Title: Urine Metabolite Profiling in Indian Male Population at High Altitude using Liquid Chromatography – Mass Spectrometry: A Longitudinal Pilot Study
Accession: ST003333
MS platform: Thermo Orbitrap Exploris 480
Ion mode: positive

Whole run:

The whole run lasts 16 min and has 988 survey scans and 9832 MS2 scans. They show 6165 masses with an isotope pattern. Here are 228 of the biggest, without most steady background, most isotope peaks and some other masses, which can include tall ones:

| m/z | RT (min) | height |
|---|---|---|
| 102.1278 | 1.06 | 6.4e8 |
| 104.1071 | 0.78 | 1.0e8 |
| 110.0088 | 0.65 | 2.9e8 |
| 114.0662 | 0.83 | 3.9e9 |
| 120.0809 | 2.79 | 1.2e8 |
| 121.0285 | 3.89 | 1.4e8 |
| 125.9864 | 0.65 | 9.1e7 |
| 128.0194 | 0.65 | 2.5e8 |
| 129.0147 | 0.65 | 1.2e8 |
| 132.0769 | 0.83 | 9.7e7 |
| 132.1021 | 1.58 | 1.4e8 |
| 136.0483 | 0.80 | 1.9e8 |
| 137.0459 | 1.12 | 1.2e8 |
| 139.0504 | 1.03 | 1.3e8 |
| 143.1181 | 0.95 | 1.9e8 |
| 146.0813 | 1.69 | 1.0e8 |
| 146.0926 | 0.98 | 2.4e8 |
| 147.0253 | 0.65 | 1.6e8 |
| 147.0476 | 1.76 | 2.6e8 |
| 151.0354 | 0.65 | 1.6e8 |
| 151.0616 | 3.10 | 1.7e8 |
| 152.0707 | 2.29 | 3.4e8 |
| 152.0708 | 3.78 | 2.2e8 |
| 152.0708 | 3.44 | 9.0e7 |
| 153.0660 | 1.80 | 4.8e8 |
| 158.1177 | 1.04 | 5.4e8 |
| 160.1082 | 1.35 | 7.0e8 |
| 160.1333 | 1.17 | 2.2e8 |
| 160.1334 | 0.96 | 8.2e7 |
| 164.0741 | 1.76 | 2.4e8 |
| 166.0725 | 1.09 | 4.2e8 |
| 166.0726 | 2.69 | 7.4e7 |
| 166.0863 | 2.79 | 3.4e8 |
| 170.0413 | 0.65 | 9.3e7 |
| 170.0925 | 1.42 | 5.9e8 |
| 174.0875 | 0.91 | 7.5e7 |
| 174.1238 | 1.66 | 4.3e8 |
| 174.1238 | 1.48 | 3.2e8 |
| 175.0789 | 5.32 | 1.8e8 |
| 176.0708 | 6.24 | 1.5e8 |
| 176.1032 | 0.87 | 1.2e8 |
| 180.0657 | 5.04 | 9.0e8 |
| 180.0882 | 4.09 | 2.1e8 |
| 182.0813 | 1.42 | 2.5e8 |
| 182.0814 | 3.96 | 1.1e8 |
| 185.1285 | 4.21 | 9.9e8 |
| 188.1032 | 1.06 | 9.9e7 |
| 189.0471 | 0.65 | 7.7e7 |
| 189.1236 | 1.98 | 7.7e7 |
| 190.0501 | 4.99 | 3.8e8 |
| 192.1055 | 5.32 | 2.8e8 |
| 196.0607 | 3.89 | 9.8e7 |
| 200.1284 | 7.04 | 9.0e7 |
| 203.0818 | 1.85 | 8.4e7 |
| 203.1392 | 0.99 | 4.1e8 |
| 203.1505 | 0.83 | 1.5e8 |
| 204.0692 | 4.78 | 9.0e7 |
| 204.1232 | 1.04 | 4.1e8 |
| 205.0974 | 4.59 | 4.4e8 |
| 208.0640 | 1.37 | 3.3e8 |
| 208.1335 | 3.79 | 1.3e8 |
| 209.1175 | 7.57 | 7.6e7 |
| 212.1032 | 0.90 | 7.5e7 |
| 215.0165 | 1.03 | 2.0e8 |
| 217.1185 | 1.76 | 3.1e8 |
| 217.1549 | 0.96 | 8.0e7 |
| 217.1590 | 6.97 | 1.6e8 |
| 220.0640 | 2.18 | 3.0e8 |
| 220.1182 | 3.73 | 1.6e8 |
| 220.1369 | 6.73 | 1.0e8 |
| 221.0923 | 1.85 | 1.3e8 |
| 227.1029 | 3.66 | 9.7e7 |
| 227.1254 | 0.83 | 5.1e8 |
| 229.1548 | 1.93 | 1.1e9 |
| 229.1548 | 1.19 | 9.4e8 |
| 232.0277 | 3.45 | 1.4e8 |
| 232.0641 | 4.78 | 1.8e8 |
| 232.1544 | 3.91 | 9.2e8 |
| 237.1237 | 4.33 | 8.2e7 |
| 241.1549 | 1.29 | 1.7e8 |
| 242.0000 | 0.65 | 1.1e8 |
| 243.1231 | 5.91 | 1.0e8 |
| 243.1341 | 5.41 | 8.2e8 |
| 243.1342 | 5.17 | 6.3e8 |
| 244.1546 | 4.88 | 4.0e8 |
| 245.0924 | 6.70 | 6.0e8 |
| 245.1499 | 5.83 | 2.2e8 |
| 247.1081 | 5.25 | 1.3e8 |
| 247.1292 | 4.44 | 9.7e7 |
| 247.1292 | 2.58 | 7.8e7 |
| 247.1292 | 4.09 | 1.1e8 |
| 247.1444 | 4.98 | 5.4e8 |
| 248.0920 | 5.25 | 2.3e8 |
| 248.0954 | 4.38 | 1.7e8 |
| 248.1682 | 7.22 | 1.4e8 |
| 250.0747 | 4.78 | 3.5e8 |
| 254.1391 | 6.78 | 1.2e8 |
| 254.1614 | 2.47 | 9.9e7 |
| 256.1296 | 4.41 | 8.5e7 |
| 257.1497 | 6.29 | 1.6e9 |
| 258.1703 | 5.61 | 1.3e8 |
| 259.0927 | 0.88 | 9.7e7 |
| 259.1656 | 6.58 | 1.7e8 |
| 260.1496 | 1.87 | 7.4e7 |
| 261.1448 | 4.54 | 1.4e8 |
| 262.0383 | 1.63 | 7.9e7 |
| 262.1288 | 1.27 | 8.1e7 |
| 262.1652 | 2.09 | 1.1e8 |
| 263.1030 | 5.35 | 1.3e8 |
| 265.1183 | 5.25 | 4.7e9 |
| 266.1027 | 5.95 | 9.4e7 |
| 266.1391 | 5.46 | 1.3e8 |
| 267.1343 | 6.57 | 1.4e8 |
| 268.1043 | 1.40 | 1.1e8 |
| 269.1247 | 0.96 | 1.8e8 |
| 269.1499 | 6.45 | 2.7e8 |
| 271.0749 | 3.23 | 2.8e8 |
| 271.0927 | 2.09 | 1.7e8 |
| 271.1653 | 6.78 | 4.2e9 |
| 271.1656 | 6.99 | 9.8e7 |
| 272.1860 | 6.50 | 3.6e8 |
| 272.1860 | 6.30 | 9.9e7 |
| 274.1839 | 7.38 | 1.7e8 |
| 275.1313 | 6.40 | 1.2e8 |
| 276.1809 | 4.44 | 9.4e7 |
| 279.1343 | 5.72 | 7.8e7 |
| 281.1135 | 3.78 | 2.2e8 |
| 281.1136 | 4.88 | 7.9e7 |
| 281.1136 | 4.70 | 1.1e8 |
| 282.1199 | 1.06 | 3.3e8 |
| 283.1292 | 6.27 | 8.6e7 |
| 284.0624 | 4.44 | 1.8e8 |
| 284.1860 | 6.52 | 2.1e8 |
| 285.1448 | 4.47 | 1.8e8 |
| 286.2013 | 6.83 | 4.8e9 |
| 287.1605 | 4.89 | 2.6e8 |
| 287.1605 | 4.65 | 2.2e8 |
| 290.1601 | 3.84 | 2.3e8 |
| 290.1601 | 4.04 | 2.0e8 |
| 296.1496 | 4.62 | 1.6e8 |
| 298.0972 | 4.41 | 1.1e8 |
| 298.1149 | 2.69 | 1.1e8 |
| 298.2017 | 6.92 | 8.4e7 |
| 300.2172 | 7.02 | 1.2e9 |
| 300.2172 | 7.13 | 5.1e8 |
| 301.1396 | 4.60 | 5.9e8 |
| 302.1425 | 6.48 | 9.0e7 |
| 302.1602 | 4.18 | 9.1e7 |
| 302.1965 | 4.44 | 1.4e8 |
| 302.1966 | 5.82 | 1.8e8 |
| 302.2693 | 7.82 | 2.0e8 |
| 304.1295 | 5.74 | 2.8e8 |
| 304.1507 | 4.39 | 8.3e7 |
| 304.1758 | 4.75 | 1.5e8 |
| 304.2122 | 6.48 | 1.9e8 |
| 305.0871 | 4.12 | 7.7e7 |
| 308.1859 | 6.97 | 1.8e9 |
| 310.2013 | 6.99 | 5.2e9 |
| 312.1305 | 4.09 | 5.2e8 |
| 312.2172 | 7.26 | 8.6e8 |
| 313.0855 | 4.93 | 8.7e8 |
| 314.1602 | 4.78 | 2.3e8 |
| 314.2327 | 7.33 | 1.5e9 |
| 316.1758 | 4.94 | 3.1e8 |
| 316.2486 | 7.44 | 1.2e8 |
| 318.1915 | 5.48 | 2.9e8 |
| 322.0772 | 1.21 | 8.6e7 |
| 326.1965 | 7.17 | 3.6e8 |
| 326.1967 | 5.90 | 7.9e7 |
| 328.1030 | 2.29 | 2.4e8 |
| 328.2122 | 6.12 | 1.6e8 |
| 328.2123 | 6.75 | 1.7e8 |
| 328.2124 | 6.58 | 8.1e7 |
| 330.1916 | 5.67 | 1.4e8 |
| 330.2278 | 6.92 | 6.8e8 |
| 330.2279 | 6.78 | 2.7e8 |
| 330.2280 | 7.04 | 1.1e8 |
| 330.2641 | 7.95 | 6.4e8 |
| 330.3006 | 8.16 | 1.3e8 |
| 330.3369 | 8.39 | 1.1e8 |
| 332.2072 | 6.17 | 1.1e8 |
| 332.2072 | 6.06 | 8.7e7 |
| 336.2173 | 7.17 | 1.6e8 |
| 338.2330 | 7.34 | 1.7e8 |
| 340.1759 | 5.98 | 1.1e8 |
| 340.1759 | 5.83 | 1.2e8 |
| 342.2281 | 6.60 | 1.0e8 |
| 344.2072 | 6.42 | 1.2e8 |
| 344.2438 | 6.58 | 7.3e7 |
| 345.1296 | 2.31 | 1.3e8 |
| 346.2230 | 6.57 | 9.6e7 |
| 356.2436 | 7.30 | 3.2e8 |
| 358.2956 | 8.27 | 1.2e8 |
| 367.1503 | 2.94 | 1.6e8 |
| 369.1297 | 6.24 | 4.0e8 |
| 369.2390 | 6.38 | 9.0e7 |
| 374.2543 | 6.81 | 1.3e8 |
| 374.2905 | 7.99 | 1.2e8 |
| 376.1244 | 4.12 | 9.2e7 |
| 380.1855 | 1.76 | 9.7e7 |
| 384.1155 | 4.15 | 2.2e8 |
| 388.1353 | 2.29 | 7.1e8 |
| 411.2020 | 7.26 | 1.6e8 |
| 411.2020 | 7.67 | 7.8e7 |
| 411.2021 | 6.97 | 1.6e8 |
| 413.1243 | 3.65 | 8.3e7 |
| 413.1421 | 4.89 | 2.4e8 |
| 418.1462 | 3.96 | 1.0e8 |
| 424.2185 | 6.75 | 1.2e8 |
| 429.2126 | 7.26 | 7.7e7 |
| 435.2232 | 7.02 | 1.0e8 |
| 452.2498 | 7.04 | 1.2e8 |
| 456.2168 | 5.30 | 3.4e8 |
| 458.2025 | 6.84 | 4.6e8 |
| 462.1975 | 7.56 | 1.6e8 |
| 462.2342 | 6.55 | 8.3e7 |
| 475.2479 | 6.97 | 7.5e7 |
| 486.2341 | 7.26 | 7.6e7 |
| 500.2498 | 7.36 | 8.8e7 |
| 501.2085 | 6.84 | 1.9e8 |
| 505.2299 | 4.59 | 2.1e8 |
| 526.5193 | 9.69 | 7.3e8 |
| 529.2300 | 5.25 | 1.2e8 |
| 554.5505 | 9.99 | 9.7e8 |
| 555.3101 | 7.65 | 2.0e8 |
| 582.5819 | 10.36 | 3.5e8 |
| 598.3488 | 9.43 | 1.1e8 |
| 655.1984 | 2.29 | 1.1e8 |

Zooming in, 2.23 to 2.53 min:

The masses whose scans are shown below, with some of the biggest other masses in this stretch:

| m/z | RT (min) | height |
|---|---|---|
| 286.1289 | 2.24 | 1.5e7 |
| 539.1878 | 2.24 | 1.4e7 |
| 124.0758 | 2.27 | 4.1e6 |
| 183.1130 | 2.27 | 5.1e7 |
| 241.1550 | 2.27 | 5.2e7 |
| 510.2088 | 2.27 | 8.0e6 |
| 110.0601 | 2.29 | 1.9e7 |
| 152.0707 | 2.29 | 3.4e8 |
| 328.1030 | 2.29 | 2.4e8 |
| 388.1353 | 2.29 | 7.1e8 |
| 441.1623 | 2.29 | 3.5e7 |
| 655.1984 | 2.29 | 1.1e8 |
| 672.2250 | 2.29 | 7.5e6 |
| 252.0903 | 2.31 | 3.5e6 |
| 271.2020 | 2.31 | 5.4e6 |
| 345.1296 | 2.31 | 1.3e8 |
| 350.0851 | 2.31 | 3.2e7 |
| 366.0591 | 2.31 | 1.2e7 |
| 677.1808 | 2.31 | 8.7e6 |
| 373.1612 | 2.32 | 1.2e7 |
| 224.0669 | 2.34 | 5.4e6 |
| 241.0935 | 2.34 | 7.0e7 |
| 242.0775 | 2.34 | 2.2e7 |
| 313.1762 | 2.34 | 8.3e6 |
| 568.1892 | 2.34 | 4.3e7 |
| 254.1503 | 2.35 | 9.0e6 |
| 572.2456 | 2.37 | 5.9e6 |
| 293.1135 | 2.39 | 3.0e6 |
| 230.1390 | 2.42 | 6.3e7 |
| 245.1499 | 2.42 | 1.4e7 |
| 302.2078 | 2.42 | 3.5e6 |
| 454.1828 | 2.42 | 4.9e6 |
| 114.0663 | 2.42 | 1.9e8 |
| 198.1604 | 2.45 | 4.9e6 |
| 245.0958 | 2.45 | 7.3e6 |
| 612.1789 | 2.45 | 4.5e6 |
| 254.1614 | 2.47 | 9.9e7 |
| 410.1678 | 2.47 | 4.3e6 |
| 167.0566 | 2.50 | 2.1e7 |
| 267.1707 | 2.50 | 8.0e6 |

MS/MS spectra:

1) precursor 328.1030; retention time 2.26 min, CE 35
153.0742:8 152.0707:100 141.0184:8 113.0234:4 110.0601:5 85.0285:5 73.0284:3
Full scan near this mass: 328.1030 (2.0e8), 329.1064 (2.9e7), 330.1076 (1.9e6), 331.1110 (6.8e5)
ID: C14H17NO8, seen as [M+H]+. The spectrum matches Acetaminophen glucuronide, CC(O)=Nc1ccc(OC2OC(C(=O)O)C(O)C(O)C2O)cc1 (MSI level 2). A positional isomer or stereoisomer could give the same spectrum.
Assigned peaks:
  73.0284 C3H5O2+
  85.0285 C4H5O2+
  110.0601 C6H8NO+
  113.0234 C5H5O3+
  141.0184 C6H5O4+
  152.0707 C8H10NO2+

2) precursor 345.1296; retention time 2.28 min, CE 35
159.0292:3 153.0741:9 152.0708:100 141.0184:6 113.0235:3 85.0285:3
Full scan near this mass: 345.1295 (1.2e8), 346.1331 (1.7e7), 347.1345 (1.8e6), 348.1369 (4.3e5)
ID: Appears at about the same time as scan 1, and the two masses fit one molecule, C14H17NO8, as [M+H]+ there and [M+NH4]+ here. [M+NH4]+ of C14H17NO8: Acetaminophen glucuronide, CC(=O)Nc1ccc(OC2OC(C(=O)O)C(O)C(O)C2O)cc1, or an isomer much like it. (p = 0.96).
Assigned peaks:
  141.0184 C6H5O4+
  152.0708 C8H10NO2+

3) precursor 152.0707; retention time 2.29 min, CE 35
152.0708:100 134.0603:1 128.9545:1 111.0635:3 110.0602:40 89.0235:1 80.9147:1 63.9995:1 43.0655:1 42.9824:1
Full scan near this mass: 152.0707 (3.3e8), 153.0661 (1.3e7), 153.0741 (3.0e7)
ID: Comes out with scan 1, whose fragments include this mass, so it may be a piece formed before the scan. Going by this scan only: Likely formula C8H9NO2 ([M+H]+, ion C8H10NO2+). A better scan would help confirm this. (p = 0.73).
Assigned peaks:
  110.0602 C6H8NO+ (loss of C2H2O)
  152.0708 precursor
Ranked candidates for C8H9NO2 [M+H]+:
  Acetaminophen, CC(=O)Nc1ccc(O)cc1 0.10
  none of these 0.90

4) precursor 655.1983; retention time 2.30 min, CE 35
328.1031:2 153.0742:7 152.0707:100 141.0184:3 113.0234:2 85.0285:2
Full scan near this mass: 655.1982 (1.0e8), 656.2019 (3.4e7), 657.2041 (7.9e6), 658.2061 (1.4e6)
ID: Elutes with scan 1, and the two masses fit one molecule, C14H17NO8, as [M+H]+ there and [2M+H]+ here. So this ion is probably C28H35N2O16+.
Assigned peaks:
  152.0707 C8H10NO2+

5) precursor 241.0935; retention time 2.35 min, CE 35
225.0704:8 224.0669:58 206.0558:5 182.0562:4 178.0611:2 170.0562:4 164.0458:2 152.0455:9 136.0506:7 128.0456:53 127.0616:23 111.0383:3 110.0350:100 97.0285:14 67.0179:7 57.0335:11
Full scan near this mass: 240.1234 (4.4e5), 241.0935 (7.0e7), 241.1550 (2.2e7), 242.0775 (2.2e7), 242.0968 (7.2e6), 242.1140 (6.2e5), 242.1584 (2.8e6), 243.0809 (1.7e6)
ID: Ion formula C9H13N4O4+; adduct and structure open. (p = 1.00).
Assigned peaks:
  57.0335 C3H5O+
  67.0179 C4H3O+
  97.0285 C5H5O2+
  110.0350 C4H4N3O+
  127.0616 C4H7N4O+
  128.0456 C4H6N3O2+
  136.0506 C6H6N3O+
  152.0455 C6H6N3O2+ (loss of C3H7NO2)
  206.0558 C9H8N3O3+ (loss of H2O + NH3)
  224.0669 C9H10N3O4+ (loss of NH3)

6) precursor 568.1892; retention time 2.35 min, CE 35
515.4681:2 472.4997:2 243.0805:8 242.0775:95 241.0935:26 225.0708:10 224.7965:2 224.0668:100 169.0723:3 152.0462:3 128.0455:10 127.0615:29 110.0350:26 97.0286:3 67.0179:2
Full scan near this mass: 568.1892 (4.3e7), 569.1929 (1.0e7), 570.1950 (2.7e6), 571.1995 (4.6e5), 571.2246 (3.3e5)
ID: Fragments with one fitting formula: 110.0350 C4H4N3O+. Ranked ion formulas (unconfirmed): C23H30N5O12+ 0.42.

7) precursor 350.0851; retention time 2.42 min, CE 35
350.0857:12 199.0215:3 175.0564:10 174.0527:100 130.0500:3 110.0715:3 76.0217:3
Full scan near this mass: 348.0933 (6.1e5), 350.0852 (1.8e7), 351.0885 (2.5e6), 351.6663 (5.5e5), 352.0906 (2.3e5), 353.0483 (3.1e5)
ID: Appears at about the same time as scan 1, and the two masses fit one molecule, C14H17NO8, as [M+H]+ there and [M+Na]+ here. [M+Na]+ of C14H17NO8; probably Acetaminophen glucuronide, CC(=O)Nc1ccc(OC2OC(C(=O)O)C(O)C(O)C2O)cc1 or a near isomer. (p = 0.89). Likely class: Organooxygen compounds.
Assigned peaks:
  174.0527 C8H9NNaO2+
  350.0857 precursor

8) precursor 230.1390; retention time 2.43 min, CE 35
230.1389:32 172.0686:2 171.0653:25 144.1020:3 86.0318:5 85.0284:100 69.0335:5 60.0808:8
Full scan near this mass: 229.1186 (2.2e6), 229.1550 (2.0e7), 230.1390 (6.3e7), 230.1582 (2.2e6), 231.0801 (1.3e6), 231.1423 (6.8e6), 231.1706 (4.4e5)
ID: acylcarnitine; CAR 4:1; C11H19NO4; [M+H]+.
Assigned peaks:
  60.0808 C3H10N+
  69.0335 C4H5O+
  85.0284 C4H5O2+
  171.0653 C8H11O4+ (loss of C3H9N)
  230.1389 precursor

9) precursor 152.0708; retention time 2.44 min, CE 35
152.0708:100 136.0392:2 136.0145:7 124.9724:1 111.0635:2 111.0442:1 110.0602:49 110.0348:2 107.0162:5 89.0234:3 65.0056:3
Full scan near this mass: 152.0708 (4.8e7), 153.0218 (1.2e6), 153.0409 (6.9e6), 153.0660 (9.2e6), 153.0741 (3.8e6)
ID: Appears at about the same time as scan 1, whose fragments include this mass, so it may be a piece formed before the scan. Without that clue: Likely formula C8H9NO2 ([M+H]+, ion C8H10NO2+). A better scan would help confirm this. (p = 0.82).
Assigned peaks:
  110.0602 C6H8NO+ (loss of C2H2O)
  136.0392 C7H6NO2+ (loss of CH4)
  152.0708 precursor

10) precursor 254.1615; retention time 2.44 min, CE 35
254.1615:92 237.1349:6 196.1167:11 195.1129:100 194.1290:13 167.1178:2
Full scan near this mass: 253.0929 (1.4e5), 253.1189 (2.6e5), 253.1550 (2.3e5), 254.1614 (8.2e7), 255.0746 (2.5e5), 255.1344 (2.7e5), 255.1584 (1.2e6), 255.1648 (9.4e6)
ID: [M+H]+ of C11H19N5O2; a weak lead is Verpacamide A, NC(N)=NCCCC1NC(=O)C2CCCN2C1=O or something close to it. (p = 0.59).
Assigned peaks:
  194.1290 C10H16N3O+ (loss of CH4N2O)
  195.1129 C10H15N2O2+ (loss of CH5N3)
  237.1349 C11H17N4O2+ (loss of NH3)
  254.1615 precursor

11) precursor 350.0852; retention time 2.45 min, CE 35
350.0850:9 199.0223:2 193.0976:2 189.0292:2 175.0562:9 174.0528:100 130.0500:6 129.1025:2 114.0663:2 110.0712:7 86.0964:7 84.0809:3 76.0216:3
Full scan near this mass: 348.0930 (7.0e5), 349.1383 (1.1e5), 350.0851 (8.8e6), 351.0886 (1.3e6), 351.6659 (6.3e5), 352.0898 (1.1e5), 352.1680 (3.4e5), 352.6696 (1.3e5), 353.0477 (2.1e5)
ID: Appears at about the same time as scan 1, and together they fit one molecule, C14H17NO8, as [M+H]+ there and [M+Na]+ here. [M+Na]+ of C14H17NO8; probably Acetaminophen glucuronide, CC(=O)Nc1ccc(OC2OC(C(=O)O)C(O)C(O)C2O)cc1 or a near isomer. This ion alone may not settle the call. (p = 0.85).
Assigned peaks:
  86.0964 C5H12N+
  130.0500 C5H8NO3+
  174.0528 C8H9NNaO2+
  350.0850 precursor

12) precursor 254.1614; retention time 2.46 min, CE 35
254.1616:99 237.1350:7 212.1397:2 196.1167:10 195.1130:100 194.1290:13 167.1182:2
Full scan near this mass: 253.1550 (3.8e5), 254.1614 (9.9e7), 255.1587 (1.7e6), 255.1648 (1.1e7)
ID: [M+H]+ of C11H19N5O2; a weak lead is Verpacamide A, NC(N)=NCCCC1NC(=O)C2CCCN2C1=O or something close to it. (p = 0.59).
Assigned peaks:
  194.1290 C10H16N3O+ (loss of CH4N2O)
  195.1130 C10H15N2O2+ (loss of CH5N3)
  237.1350 C11H17N4O2+ (loss of NH3)
  254.1616 precursor

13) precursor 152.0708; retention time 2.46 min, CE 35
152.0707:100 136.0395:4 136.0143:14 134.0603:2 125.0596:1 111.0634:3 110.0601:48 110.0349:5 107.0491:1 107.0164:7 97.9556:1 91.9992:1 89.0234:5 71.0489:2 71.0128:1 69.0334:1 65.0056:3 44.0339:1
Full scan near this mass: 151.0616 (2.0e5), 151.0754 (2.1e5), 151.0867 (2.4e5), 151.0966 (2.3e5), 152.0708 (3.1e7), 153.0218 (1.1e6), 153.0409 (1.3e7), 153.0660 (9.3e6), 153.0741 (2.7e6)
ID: Elutes with scan 1, whose fragments include this mass, so it may be a piece broken off in the ion source. Going by this scan only: [M+H]+ of C8H9NO2; probably Acetaminophen, CC(=O)Nc1ccc(O)cc1 or a near isomer. (p = 0.74).
Assigned peaks:
  110.0601 C6H8NO+ (loss of C2H2O)
  134.0603 C8H8NO+ (loss of H2O)
  136.0395 C7H6NO2+ (loss of CH4)
  152.0707 precursor
Ranked candidates for C8H9NO2 [M+H]+:
  Acetaminophen, CC(=O)Nc1ccc(O)cc1 0.37
  none of these 0.63

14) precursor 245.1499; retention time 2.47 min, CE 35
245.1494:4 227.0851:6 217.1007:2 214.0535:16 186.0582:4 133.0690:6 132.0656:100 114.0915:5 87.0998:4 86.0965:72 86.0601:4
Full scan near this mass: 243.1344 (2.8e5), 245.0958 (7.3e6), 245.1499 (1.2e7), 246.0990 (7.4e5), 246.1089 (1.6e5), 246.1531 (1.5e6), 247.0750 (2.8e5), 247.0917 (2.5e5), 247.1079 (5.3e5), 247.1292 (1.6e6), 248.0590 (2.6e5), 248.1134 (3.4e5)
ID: [M+H]+ of C11H20N2O4; a weak lead is CC(C)CC(N)C(=O)N1CC(O)CC1C(=O)O or something close to it. (p = 0.69). Likely class: Carboxylic acids and derivatives.
Assigned peaks:
  86.0601 C4H8NO+
  86.0965 C5H12N+
  114.0915 C6H12NO+
  132.0656 C5H10NO3+
  245.1494 precursor

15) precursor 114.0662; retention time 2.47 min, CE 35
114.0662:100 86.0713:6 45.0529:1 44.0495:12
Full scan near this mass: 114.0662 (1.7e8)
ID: Likely formula C4H7N3O ([M+H]+, ion C4H8N3O+). (p = 0.80).
Assigned peaks:
  44.0495 C2H6N+ (loss of C2H2N2O)
  86.0713 C3H8N3+ (loss of CO)
  114.0662 precursor
Ranked candidates for C4H7N3O [M+H]+:
  Creatinine, CN1CC(=O)NC1=N 0.31
  none of these 0.69

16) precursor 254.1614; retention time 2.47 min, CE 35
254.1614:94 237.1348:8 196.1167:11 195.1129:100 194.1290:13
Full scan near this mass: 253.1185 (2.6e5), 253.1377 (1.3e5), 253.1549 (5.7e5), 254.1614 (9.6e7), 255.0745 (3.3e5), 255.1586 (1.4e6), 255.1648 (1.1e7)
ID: [M+H]+ of C11H19N5O2; a weak lead is Verpacamide A, NC(N)=NCCCC1NC(=O)C2CCCN2C1=O or something close to it. (p = 0.59).
Assigned peaks:
  194.1290 C10H16N3O+ (loss of CH4N2O)
  195.1129 C10H15N2O2+ (loss of CH5N3)
  237.1348 C11H17N4O2+ (loss of NH3)
  254.1614 precursor

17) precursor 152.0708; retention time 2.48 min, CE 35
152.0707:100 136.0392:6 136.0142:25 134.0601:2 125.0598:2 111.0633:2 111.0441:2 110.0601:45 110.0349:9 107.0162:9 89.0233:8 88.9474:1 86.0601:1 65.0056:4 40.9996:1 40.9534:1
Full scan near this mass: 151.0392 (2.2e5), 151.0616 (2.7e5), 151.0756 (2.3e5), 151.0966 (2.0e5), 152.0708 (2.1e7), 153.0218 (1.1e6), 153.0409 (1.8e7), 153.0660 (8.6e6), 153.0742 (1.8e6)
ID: This mass peaks at the same time as that of scan 1, whose fragments include this mass, so it may be a piece formed before the scan. From this scan alone: Likely formula C8H9NO2 ([M+H]+, ion C8H10NO2+). A better scan would help confirm this. (p = 0.89).
Assigned peaks:
  110.0601 C6H8NO+ (loss of C2H2O)
  111.0441 C6H7O2+ (loss of C2H3N)
  136.0392 C7H6NO2+ (loss of CH4)
  152.0707 precursor
Ranked candidates for C8H9NO2 [M+H]+:
  Acetaminophen, CC(=O)Nc1ccc(O)cc1 0.18
  1-(3-amino-4-hydroxyphenyl)ethanone, CC(=O)c1ccc(O)c(N)c1 0.04
  1-(4-amino-2-hydroxyphenyl)ethanone, CC(=O)c1ccc(N)cc1O 0.04
  1-(4-amino-3-hydroxyphenyl)ethanone, CC(=O)c1ccc(N)c(O)c1 0.03
  1-(5-amino-2-hydroxyphenyl)ethanone, CC(=O)c1cc(N)ccc1O 0.03
  none of these 0.68

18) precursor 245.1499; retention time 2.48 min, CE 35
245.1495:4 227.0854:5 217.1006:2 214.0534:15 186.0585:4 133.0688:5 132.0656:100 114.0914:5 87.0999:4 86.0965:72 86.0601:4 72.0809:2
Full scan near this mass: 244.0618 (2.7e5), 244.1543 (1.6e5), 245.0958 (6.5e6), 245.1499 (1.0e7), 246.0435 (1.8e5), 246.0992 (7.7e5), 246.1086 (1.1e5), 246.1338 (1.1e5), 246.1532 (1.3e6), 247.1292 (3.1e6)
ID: [M+H]+ of C11H20N2O4; a weak lead is CC(C)CC(N)C(=O)N1CC(O)CC1C(=O)O or something close to it. (p = 0.69). Likely class: Carboxylic acids and derivatives.
Assigned peaks:
  86.0601 C4H8NO+
  86.0965 C5H12N+
  114.0914 C6H12NO+
  132.0656 C5H10NO3+
  245.1495 precursor

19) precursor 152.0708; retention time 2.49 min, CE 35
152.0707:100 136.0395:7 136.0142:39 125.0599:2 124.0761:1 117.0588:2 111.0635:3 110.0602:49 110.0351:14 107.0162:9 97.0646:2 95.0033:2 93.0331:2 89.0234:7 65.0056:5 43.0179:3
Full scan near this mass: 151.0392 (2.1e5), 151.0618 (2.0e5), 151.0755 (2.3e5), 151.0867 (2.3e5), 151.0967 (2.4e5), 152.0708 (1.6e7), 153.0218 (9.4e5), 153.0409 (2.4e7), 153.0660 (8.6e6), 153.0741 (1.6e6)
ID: This mass peaks at the same time as that of scan 1, whose fragments include this mass, so it may be a piece formed before the scan. From this scan alone: Likely formula C8H9NO2 ([M+H]+, ion C8H10NO2+).

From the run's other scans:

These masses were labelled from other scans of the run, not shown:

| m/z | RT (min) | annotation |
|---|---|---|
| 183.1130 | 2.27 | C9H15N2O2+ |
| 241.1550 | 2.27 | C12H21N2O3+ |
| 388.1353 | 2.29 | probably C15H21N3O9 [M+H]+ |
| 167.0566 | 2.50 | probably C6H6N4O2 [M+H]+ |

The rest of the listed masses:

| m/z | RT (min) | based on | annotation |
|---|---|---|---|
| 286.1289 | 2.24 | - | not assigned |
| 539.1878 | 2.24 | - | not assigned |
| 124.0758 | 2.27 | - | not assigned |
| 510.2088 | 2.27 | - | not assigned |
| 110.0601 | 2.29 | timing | probably an in-source fragment of the molecule that gives 152.0707 (likely Acetaminophen or an isomer) |
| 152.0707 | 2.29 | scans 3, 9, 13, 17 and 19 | likely Acetaminophen or an isomer, C8H9NO2 [M+H]+ |
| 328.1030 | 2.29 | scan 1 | putatively Acetaminophen glucuronide or an isomer, C14H17NO8 [M+H]+ |
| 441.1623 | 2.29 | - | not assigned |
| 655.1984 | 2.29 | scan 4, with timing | probably [2M+H]+ of the molecule that gives 328.1030 (putatively Acetaminophen glucuronide or an isomer) |
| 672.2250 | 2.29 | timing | probably [2M+NH4]+ of the molecule that gives 328.1030 (putatively Acetaminophen glucuronide or an isomer) |
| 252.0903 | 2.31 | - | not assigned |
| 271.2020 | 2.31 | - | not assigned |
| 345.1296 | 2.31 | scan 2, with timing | probably [M+NH4]+ of the molecule that gives 328.1030 (putatively Acetaminophen glucuronide or an isomer) |
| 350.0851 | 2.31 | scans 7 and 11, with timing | probably [M+Na]+ of the molecule that gives 328.1030 (putatively Acetaminophen glucuronide or an isomer) |
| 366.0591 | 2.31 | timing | probably [M+K]+ of the molecule that gives 328.1030 (putatively Acetaminophen glucuronide or an isomer) |
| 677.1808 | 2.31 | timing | probably [2M+Na]+ of the molecule that gives 328.1030 (putatively Acetaminophen glucuronide or an isomer) |
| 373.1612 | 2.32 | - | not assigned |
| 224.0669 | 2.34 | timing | probably an in-source fragment of the molecule that gives 241.0935 (C9H13N4O4+) |
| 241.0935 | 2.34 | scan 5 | C9H13N4O4+ |
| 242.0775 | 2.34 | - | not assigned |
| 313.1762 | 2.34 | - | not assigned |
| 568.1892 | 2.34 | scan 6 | not assigned |
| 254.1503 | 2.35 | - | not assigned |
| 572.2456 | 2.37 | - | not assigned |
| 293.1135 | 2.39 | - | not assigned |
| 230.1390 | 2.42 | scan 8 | CAR 4:1, C11H19NO4 [M+H]+ |
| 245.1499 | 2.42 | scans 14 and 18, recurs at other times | tentatively CC(C)CC(N)C(=O)N1CC(O)CC1C(=O)O or an isomer, C11H20N2O4 [M+H]+ (perhaps background, or a peak's tail) |
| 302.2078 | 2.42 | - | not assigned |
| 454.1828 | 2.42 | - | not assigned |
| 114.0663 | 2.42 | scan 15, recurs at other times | probably C4H7N3O [M+H]+ (perhaps background, or a peak's tail) |
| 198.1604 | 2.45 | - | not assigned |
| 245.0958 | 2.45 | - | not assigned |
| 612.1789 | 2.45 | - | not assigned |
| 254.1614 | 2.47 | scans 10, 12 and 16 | tentatively Verpacamide A or an isomer, C11H19N5O2 [M+H]+ |
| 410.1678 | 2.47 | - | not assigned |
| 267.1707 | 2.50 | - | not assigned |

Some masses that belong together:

- At 2.29 min, 2 masses probably come from one molecule, likely Acetaminophen or an isomer (C8H9NO2): 152.0707 [M+H]+ and 110.0601 fragment.
- At 2.29 min, 7 masses probably come from one molecule, putatively Acetaminophen glucuronide or an isomer (C14H17NO8): 328.1030 [M+H]+, 350.0851 [M+Na]+, 345.1296 [M+NH4]+, 366.0591 [M+K]+, 655.1984 [2M+H]+, 677.1808 [2M+Na]+ and 672.2250 [2M+NH4]+.